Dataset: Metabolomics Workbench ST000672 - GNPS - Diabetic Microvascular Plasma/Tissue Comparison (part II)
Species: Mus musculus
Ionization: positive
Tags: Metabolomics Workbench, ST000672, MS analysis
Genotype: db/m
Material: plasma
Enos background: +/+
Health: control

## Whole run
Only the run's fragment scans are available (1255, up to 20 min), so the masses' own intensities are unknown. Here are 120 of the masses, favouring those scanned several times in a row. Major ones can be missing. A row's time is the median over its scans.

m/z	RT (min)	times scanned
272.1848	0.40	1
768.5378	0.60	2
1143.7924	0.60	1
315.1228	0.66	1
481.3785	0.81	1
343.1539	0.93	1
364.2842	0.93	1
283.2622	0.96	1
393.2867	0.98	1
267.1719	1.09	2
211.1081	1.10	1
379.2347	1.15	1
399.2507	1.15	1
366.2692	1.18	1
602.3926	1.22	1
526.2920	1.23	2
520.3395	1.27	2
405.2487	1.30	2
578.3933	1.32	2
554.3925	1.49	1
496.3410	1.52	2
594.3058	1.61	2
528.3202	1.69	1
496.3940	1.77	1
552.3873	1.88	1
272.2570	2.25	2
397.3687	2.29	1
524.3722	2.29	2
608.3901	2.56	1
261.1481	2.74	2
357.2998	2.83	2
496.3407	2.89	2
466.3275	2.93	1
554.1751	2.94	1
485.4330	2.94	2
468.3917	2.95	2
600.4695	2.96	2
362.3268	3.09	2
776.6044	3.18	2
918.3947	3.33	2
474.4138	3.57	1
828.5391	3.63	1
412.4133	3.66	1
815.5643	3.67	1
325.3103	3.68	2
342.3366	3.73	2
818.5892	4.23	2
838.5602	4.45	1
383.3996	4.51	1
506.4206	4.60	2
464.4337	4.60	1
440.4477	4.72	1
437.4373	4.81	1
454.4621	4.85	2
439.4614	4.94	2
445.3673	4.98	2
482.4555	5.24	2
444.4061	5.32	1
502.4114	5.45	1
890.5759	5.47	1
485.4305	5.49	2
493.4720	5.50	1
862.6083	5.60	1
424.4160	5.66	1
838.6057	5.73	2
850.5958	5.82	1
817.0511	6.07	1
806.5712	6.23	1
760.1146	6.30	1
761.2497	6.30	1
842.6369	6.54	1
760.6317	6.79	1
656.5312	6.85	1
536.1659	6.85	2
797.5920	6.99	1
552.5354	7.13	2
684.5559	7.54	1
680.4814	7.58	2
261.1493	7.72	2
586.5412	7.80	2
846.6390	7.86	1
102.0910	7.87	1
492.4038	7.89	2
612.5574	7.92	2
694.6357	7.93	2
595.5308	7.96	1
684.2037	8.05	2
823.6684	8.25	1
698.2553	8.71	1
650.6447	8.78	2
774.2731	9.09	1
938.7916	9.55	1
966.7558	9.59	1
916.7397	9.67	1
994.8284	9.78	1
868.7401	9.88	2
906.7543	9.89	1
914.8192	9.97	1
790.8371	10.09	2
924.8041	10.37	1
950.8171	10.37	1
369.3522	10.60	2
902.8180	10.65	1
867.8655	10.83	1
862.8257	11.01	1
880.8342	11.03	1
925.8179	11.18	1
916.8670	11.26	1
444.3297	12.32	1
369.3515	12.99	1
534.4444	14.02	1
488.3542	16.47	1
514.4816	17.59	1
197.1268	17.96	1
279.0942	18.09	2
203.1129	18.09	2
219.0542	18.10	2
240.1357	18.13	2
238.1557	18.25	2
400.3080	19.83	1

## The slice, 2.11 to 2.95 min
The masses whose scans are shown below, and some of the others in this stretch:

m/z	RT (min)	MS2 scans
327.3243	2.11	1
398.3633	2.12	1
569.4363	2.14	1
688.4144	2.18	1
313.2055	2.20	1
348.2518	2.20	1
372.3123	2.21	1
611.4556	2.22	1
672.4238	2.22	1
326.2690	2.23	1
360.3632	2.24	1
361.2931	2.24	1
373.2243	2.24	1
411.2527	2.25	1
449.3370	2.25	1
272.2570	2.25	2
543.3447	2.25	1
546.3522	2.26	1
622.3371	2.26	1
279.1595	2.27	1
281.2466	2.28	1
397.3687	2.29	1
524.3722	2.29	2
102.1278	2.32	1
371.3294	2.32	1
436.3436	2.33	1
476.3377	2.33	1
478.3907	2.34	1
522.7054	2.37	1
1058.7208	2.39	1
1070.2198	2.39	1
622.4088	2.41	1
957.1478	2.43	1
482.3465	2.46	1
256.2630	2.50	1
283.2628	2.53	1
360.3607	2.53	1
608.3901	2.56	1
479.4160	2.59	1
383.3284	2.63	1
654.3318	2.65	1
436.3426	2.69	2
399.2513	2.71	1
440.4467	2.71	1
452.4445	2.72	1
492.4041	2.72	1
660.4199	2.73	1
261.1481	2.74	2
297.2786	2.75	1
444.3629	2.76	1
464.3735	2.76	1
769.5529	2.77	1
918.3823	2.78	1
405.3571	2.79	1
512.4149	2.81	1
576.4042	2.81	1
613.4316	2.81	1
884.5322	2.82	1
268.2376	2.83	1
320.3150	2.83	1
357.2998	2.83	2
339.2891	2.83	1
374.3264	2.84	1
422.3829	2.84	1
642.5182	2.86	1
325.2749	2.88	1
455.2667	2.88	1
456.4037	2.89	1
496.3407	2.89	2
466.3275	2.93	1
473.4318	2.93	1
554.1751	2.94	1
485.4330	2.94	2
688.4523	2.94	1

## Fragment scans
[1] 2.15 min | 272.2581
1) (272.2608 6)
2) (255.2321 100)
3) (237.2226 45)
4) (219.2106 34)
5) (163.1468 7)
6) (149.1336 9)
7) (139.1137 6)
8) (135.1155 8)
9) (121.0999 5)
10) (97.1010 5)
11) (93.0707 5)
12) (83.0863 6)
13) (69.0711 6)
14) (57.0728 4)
The ion is C16H34NO2+. (p = 1.00).
Fragment ions: 69.0711 C5H9+; 83.0863 C6H11+; 93.0707 C7H9+; 97.1010 C7H13+; 149.1336 C11H17+; 219.2106 C16H27+ (2 H2O + NH3 lost); 237.2226 C16H29O+ (H2O + NH3 lost); 255.2321 C16H31O2+ (NH3 lost); 272.2608 C16H34NO2+ (precursor)

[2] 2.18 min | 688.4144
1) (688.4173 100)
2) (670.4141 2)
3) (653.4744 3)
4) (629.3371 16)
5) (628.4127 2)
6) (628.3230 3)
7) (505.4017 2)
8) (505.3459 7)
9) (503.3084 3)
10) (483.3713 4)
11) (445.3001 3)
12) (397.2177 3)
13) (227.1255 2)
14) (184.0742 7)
Best ion formula, uncertain: C33H64NNaO10P+.

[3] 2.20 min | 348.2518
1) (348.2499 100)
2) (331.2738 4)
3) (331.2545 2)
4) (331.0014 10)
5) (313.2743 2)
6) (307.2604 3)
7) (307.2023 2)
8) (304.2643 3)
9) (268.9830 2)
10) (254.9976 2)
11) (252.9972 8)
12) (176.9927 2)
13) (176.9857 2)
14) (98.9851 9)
The ion is C19H35NNaO3+. Another ion of the same compound would help confirm this.

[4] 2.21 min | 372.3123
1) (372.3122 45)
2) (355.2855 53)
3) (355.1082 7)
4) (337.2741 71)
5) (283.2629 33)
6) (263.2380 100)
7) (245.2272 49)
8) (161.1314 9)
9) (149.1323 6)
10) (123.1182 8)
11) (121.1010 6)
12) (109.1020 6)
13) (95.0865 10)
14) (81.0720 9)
[M+NH4]+ of MG 18:2, C21H38O4. (p = 0.96).
Fragment ions: 95.0865 C7H11+; 109.1020 C8H13+; 121.1010 C9H13+; 123.1182 C9H15+; 149.1323 C11H17+; 245.2272 C18H29+; 263.2380 C18H31O+; 283.2629 C18H35O2+ (C3H7NO2 lost); 337.2741 C21H37O3+ (H2O + NH3 lost); 355.2855 C21H39O4+ (NH3 lost); 372.3122 C21H42NO4+ (precursor)

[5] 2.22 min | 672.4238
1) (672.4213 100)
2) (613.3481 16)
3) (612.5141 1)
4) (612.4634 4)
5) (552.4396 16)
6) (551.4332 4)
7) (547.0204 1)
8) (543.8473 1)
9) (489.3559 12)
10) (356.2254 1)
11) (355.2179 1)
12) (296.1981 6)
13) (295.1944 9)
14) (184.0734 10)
Tentatively the lipid PC 25:1;O (C33H64NO9P, [M+Na]+). (p = 0.67).
Fragment ions: 295.1944 C20H25NO+•; 552.4396 C29H63NO6P+; 613.3481 C30H55NaO9P+ (C3H9N lost); 672.4213 C33H64NNaO9P+ (precursor)

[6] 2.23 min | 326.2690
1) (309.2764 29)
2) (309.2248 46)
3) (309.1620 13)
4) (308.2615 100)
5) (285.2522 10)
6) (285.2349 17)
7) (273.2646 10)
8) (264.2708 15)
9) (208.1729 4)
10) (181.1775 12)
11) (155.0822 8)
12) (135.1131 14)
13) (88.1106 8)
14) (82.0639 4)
The ion is C19H36NO3+.

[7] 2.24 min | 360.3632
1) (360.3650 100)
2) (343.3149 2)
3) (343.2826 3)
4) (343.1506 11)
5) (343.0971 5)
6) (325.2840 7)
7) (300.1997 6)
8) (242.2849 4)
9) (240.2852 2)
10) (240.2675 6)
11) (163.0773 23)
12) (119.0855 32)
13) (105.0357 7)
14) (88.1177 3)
Best ion formula, uncertain: C25H46N+. A better scan would help confirm this.

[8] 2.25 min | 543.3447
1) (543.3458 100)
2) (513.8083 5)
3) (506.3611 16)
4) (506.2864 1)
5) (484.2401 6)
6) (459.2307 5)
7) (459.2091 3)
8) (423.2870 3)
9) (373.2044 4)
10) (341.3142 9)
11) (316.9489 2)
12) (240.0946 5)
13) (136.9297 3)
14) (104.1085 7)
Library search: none. No confident formula. Low-mass fragments fit 104.1085 C5H14NO+. Possible markers: 104.1085 (choline).

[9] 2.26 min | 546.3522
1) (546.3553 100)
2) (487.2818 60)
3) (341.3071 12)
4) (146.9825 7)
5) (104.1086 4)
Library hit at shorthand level: LPC 18:0 | C26H54NO7P | [M+Na]+. Compound class: lysophosphatidylcholine.
Fragment ions: 146.9825 C2H5NaO4P+; 341.3071 C21H41O3+; 487.2818 C23H45NaO7P+ (C3H9N lost); 546.3553 C26H54NNaO7P+ (precursor)

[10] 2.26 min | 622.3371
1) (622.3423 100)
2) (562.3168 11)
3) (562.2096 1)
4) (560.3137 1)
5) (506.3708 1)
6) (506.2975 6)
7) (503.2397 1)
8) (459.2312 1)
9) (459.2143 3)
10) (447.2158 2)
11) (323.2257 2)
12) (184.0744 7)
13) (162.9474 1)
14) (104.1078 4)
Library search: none. No confident formula. Neutral losses: C2H4O2 to 562.3168. Low-mass fragments fit 104.1078 C5H14NO+. Possible markers: 104.1078 (choline).

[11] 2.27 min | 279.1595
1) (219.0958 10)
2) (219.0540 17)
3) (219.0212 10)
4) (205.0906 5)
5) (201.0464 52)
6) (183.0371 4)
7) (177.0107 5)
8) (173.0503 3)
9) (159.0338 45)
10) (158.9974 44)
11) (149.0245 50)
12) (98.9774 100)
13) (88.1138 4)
Reads as calcium adduct ion (CaC10H27N2O4+). (p = 0.73)

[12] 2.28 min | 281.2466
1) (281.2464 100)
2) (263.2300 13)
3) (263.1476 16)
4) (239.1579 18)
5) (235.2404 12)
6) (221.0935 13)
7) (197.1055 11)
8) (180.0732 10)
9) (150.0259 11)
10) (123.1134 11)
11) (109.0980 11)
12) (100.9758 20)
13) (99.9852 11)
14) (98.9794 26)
The ion is C18H33O2+. A better scan would help confirm this.

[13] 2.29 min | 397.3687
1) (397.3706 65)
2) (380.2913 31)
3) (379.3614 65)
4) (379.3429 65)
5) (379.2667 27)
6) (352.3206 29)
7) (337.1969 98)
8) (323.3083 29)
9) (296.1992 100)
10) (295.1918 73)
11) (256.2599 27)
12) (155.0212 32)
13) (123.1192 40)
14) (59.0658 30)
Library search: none. No confident formula.

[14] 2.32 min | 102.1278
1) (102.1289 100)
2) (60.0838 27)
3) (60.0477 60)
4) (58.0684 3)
Best ion formula, uncertain: C6H16N+.

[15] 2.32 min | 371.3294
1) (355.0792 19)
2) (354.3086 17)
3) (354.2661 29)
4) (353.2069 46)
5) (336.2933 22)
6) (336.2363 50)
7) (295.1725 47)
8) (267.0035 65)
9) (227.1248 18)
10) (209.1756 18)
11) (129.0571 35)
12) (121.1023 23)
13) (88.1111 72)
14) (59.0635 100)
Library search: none. No confident formula. Neutral losses: H2O + NH3 to 336.2933. Low-mass fragments fit 121.1023 C9H13+.

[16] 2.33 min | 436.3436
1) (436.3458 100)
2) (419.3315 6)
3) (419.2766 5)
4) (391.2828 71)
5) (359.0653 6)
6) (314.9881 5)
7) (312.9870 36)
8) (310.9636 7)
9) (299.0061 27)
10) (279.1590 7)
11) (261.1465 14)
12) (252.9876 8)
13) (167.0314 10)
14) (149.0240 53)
Best ion formula, uncertain: C26H46NO4+. A better scan would help confirm this.

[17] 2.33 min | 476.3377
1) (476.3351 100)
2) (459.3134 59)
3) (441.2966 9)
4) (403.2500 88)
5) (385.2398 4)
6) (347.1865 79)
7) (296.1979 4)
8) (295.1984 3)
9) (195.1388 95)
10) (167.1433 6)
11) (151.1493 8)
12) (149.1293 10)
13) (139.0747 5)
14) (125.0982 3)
Ion C28H46NO5+, likely [M+NH4]+ of C28H42O5; structure open. (p = 0.82).
Fragment ions: 151.1493 C11H19+; 167.1433 C11H19O+; 195.1388 C12H19O2+; 347.1865 C20H27O5+; 403.2500 C24H35O5+ (C4H11N lost); 459.3134 C28H43O5+ (NH3 lost); 476.3351 C28H46NO5+ (precursor)

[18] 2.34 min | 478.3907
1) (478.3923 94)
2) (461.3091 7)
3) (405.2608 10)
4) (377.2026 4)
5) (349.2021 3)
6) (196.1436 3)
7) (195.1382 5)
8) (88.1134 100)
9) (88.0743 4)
Best ion formula, uncertain: C29H52NO4+. A better scan would help confirm this. (p = 0.86).
Fragment ions: 88.1134 C5H14N+; 195.1382 C12H19O2+; 478.3923 C29H52NO4+ (precursor)

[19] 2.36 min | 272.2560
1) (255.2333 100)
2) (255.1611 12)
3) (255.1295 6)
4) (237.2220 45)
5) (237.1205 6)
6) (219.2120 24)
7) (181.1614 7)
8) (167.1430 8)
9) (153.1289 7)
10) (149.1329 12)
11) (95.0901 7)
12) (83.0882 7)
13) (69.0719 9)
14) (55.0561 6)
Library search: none. No confident formula.

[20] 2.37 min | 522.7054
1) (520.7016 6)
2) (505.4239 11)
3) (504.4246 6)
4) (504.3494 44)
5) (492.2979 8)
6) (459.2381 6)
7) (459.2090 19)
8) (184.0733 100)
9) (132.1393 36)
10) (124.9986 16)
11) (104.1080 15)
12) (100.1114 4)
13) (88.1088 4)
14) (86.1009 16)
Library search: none. No confident formula. Low-mass fragments fit 132.1393 C7H18NO+, 104.1080 C5H14NO+. Possible markers: 104.1080 (choline).

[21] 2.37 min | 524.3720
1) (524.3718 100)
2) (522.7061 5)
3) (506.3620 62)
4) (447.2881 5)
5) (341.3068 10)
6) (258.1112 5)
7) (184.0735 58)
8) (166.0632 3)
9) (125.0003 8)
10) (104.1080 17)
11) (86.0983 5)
Elutes with scan 9, and together they fit one molecule, C26H54NO7P, as [M+Na]+ there and [M+H]+ here. Lipid: LPC 18:0 (C26H54NO7P, [M+H]+).
Fragment ions: 104.1080 C5H14NO+; 125.0003 C2H6O4P+; 166.0632 C5H13NO3P+; 184.0735 C5H15NO4P+; 258.1112 C8H21NO6P+; 341.3068 C21H41O3+; 447.2881 C23H44O6P+; 506.3620 C26H53NO6P+ (H2O lost); 524.3718 C26H55NO7P+ (precursor)

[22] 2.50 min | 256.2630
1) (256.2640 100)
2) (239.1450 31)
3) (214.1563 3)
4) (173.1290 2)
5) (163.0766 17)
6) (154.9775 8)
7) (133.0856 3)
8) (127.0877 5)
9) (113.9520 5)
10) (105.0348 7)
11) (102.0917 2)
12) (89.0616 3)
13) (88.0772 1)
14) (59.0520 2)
Best ion formula, uncertain: C16H34NO+.

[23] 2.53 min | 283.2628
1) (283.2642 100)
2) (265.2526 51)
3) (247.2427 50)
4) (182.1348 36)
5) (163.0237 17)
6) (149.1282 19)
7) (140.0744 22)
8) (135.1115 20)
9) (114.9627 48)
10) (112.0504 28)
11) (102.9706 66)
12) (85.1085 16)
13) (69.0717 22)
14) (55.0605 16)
The ion is C18H35O2+. Some main peaks are unassigned, so the spectrum may be mixed.

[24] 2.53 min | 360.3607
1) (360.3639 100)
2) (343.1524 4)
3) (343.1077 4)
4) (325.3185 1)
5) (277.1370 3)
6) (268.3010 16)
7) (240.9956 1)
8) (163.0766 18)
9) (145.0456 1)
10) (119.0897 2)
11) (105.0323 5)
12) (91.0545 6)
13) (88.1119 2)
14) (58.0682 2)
The ion is C25H46N+.

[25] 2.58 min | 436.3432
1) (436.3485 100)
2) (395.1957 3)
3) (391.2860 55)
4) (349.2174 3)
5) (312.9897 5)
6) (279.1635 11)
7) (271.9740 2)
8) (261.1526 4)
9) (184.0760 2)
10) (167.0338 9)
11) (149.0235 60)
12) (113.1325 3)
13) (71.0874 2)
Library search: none. No confident formula. Neutral losses: C2H7N to 391.2860. Low-mass fragments fit 113.1325 C8H17+.

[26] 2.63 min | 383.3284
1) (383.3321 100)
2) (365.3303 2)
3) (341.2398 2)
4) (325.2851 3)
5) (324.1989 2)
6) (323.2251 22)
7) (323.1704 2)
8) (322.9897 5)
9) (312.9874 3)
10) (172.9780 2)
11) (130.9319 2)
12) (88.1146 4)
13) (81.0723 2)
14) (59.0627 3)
Best ion formula, uncertain: C27H43O+. The call may need more than this one scan.

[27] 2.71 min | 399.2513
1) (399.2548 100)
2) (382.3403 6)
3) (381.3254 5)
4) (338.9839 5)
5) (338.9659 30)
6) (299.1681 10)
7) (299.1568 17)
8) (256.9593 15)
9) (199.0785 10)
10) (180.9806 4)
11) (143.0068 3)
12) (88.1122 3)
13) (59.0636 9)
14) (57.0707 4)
Best ion formula, uncertain: C18H40O7P+.

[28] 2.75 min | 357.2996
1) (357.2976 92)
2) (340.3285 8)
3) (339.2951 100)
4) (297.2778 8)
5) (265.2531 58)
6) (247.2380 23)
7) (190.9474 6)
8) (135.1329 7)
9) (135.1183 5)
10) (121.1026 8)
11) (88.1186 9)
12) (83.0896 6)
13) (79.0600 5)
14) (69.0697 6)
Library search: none. No confident formula. Low-mass fragments fit 135.1183 C10H15+, 121.1026 C9H13+, 69.0697 C5H9+.

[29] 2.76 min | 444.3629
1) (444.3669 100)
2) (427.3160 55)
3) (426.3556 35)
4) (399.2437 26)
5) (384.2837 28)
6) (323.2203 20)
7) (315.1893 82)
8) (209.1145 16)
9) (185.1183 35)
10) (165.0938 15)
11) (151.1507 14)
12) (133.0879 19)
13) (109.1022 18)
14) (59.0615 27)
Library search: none. No confident formula. Neutral losses: H2O to 426.3556. Low-mass fragments fit 109.1022 C8H13+, 59.0615 C2H7N2+.

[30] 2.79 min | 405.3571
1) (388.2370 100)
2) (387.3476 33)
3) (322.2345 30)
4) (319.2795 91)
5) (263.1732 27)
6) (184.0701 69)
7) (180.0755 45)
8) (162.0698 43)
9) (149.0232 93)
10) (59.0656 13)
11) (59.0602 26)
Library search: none. No confident formula. Neutral losses: H2O to 387.3476. Low-mass fragments fit 59.0602 C2H7N2+.

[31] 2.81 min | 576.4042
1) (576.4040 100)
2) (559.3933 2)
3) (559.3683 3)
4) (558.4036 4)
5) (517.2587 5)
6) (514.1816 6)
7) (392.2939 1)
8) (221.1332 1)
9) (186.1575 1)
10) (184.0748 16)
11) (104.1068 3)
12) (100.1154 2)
Level 3: LPC 22:2 | C30H58NO7P | [M+H]+. Double-bond position and branching are not determined.
Fragment ions: 104.1068 C5H14NO+; 184.0748 C5H15NO4P+; 392.2939 C20H43NO4P+; 576.4040 C30H59NO7P+ (precursor)

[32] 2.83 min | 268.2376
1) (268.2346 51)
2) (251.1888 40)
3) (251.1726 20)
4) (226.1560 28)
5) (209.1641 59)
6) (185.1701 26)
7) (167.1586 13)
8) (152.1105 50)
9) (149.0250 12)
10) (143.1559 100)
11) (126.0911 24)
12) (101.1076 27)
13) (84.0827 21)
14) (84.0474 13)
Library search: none. No confident formula. Neutral losses: C3H9N to 209.1641. Low-mass fragments fit 143.1559 C8H19N2+, 101.1076 C5H13N2+.

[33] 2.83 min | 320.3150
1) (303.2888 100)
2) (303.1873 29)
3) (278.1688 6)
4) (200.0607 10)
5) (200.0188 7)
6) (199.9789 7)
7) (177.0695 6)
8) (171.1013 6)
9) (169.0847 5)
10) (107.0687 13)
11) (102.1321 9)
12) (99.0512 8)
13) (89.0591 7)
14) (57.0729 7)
Best ion formula, uncertain: C18H42NO3+. A better scan would help confirm this. (p = 0.74).
Ranked candidates for C18H38O3 [M+NH4]+: 2-(2-tetradecoxyethoxy)ethanol, CCCCCCCCCCCCCCOCCOCCO 34%; not listed 66%
Fragment ions: 303.2888 C18H39O3+ (NH3 lost)

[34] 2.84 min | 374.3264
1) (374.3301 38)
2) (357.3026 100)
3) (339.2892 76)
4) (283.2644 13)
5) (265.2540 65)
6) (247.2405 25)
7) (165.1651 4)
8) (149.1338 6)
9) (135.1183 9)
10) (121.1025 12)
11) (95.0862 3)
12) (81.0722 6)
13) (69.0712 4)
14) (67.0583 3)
[M+NH4]+ of MG 18:1, C21H40O4. (p = 0.90).
Fragment ions: 121.1025 C9H13+; 135.1183 C10H15+; 149.1338 C11H17+; 265.2540 C18H33O+; 283.2644 C18H35O2+ (C3H9NO2 lost); 339.2892 C21H39O3+ (H2O + NH3 lost); 357.3026 C21H41O4+ (NH3 lost); 374.3301 C21H44NO4+ (precursor)

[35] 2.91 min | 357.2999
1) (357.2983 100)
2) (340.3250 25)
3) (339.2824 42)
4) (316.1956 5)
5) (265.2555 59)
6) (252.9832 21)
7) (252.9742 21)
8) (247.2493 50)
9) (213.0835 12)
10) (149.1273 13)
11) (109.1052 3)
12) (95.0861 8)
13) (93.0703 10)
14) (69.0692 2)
Elutes with scan 34, and the two masses fit one molecule, C21H40O4, as [M+NH4]+ there and [M+H]+ here. Without that clue: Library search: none. No confident formula. Low-mass fragments fit 95.0861 C7H11+, 93.0703 C7H9+.

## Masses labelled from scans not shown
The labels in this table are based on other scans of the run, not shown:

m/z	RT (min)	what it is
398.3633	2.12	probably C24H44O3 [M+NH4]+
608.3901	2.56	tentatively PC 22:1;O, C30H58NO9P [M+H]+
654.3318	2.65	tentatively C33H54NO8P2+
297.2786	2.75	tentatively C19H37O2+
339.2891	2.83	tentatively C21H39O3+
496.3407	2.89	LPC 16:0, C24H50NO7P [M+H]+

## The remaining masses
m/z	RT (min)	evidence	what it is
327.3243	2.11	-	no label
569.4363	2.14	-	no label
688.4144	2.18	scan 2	tentatively C33H64NNaO10P+
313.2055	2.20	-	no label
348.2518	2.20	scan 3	probably C19H35NNaO3+
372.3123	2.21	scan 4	MG 18:2, C21H38O4 [M+NH4]+
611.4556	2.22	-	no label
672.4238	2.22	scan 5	tentatively PC 25:1;O, C33H64NO9P [M+Na]+
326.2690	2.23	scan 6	probably C19H36NO3+
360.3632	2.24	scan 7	tentatively C25H46N+
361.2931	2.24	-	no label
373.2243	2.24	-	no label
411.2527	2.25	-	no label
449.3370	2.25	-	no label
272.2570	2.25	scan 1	C16H34NO2+
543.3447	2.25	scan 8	no label
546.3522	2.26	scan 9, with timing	probably [M+Na]+ of the molecule that gives 524.3722 (LPC 18:0)
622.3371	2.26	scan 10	no label
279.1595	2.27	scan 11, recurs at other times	probably a calcium adduct ion (perhaps background, or a peak's tail)
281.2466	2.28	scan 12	probably C18H33O2+
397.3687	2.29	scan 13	no label
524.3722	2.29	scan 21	LPC 18:0, C26H54NO7P [M+H]+
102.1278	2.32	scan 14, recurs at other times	tentatively C6H16N+ (perhaps background, or a peak's tail)
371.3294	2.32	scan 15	no label
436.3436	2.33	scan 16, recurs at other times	tentatively C26H46NO4+ (perhaps background, or a peak's tail)
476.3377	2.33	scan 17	probably C28H42O5 [M+NH4]+
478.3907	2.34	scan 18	tentatively C29H52NO4+
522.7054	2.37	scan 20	no label
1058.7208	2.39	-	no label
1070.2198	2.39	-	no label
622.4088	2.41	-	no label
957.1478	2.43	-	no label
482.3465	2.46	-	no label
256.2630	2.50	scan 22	tentatively C16H34NO+
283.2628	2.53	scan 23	probably C18H35O2+ (the spectrum may be mixed)
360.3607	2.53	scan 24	probably C25H46N+
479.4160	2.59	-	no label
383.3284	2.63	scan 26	tentatively C27H43O+
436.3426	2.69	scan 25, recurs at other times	no label (perhaps background, or a peak's tail)
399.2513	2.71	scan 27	tentatively C18H40O7P+
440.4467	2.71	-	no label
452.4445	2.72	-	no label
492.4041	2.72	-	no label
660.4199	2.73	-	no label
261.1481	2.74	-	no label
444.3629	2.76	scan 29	no label
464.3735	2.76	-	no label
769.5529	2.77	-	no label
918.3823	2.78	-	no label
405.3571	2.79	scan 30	no label
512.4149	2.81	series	probably a PEG-type polymer or detergent, in a series 44.026 Da apart in neutral mass
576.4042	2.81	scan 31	LPC 22:2, C30H58NO7P [M+H]+
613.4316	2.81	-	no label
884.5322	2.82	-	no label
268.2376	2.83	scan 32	no label
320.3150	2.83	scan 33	tentatively C18H42NO3+
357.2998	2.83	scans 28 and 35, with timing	probably [M+H]+ of the molecule that gives 374.3264 (MG 18:1)
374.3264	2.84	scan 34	MG 18:1, C21H40O4 [M+NH4]+
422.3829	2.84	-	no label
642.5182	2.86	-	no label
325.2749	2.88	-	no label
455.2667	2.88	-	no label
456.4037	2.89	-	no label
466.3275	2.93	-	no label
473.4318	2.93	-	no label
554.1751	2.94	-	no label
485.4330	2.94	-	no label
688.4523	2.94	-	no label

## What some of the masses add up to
- At 2.29 min, 2 masses probably come from one molecule, LPC 18:0 (C26H54NO7P): 524.3722 [M+H]+ and 546.3522 [M+Na]+.
- At 2.84 min, 2 masses probably come from one molecule, MG 18:1 (C21H40O4): 374.3264 [M+NH4]+ and 357.2998 [M+H]+.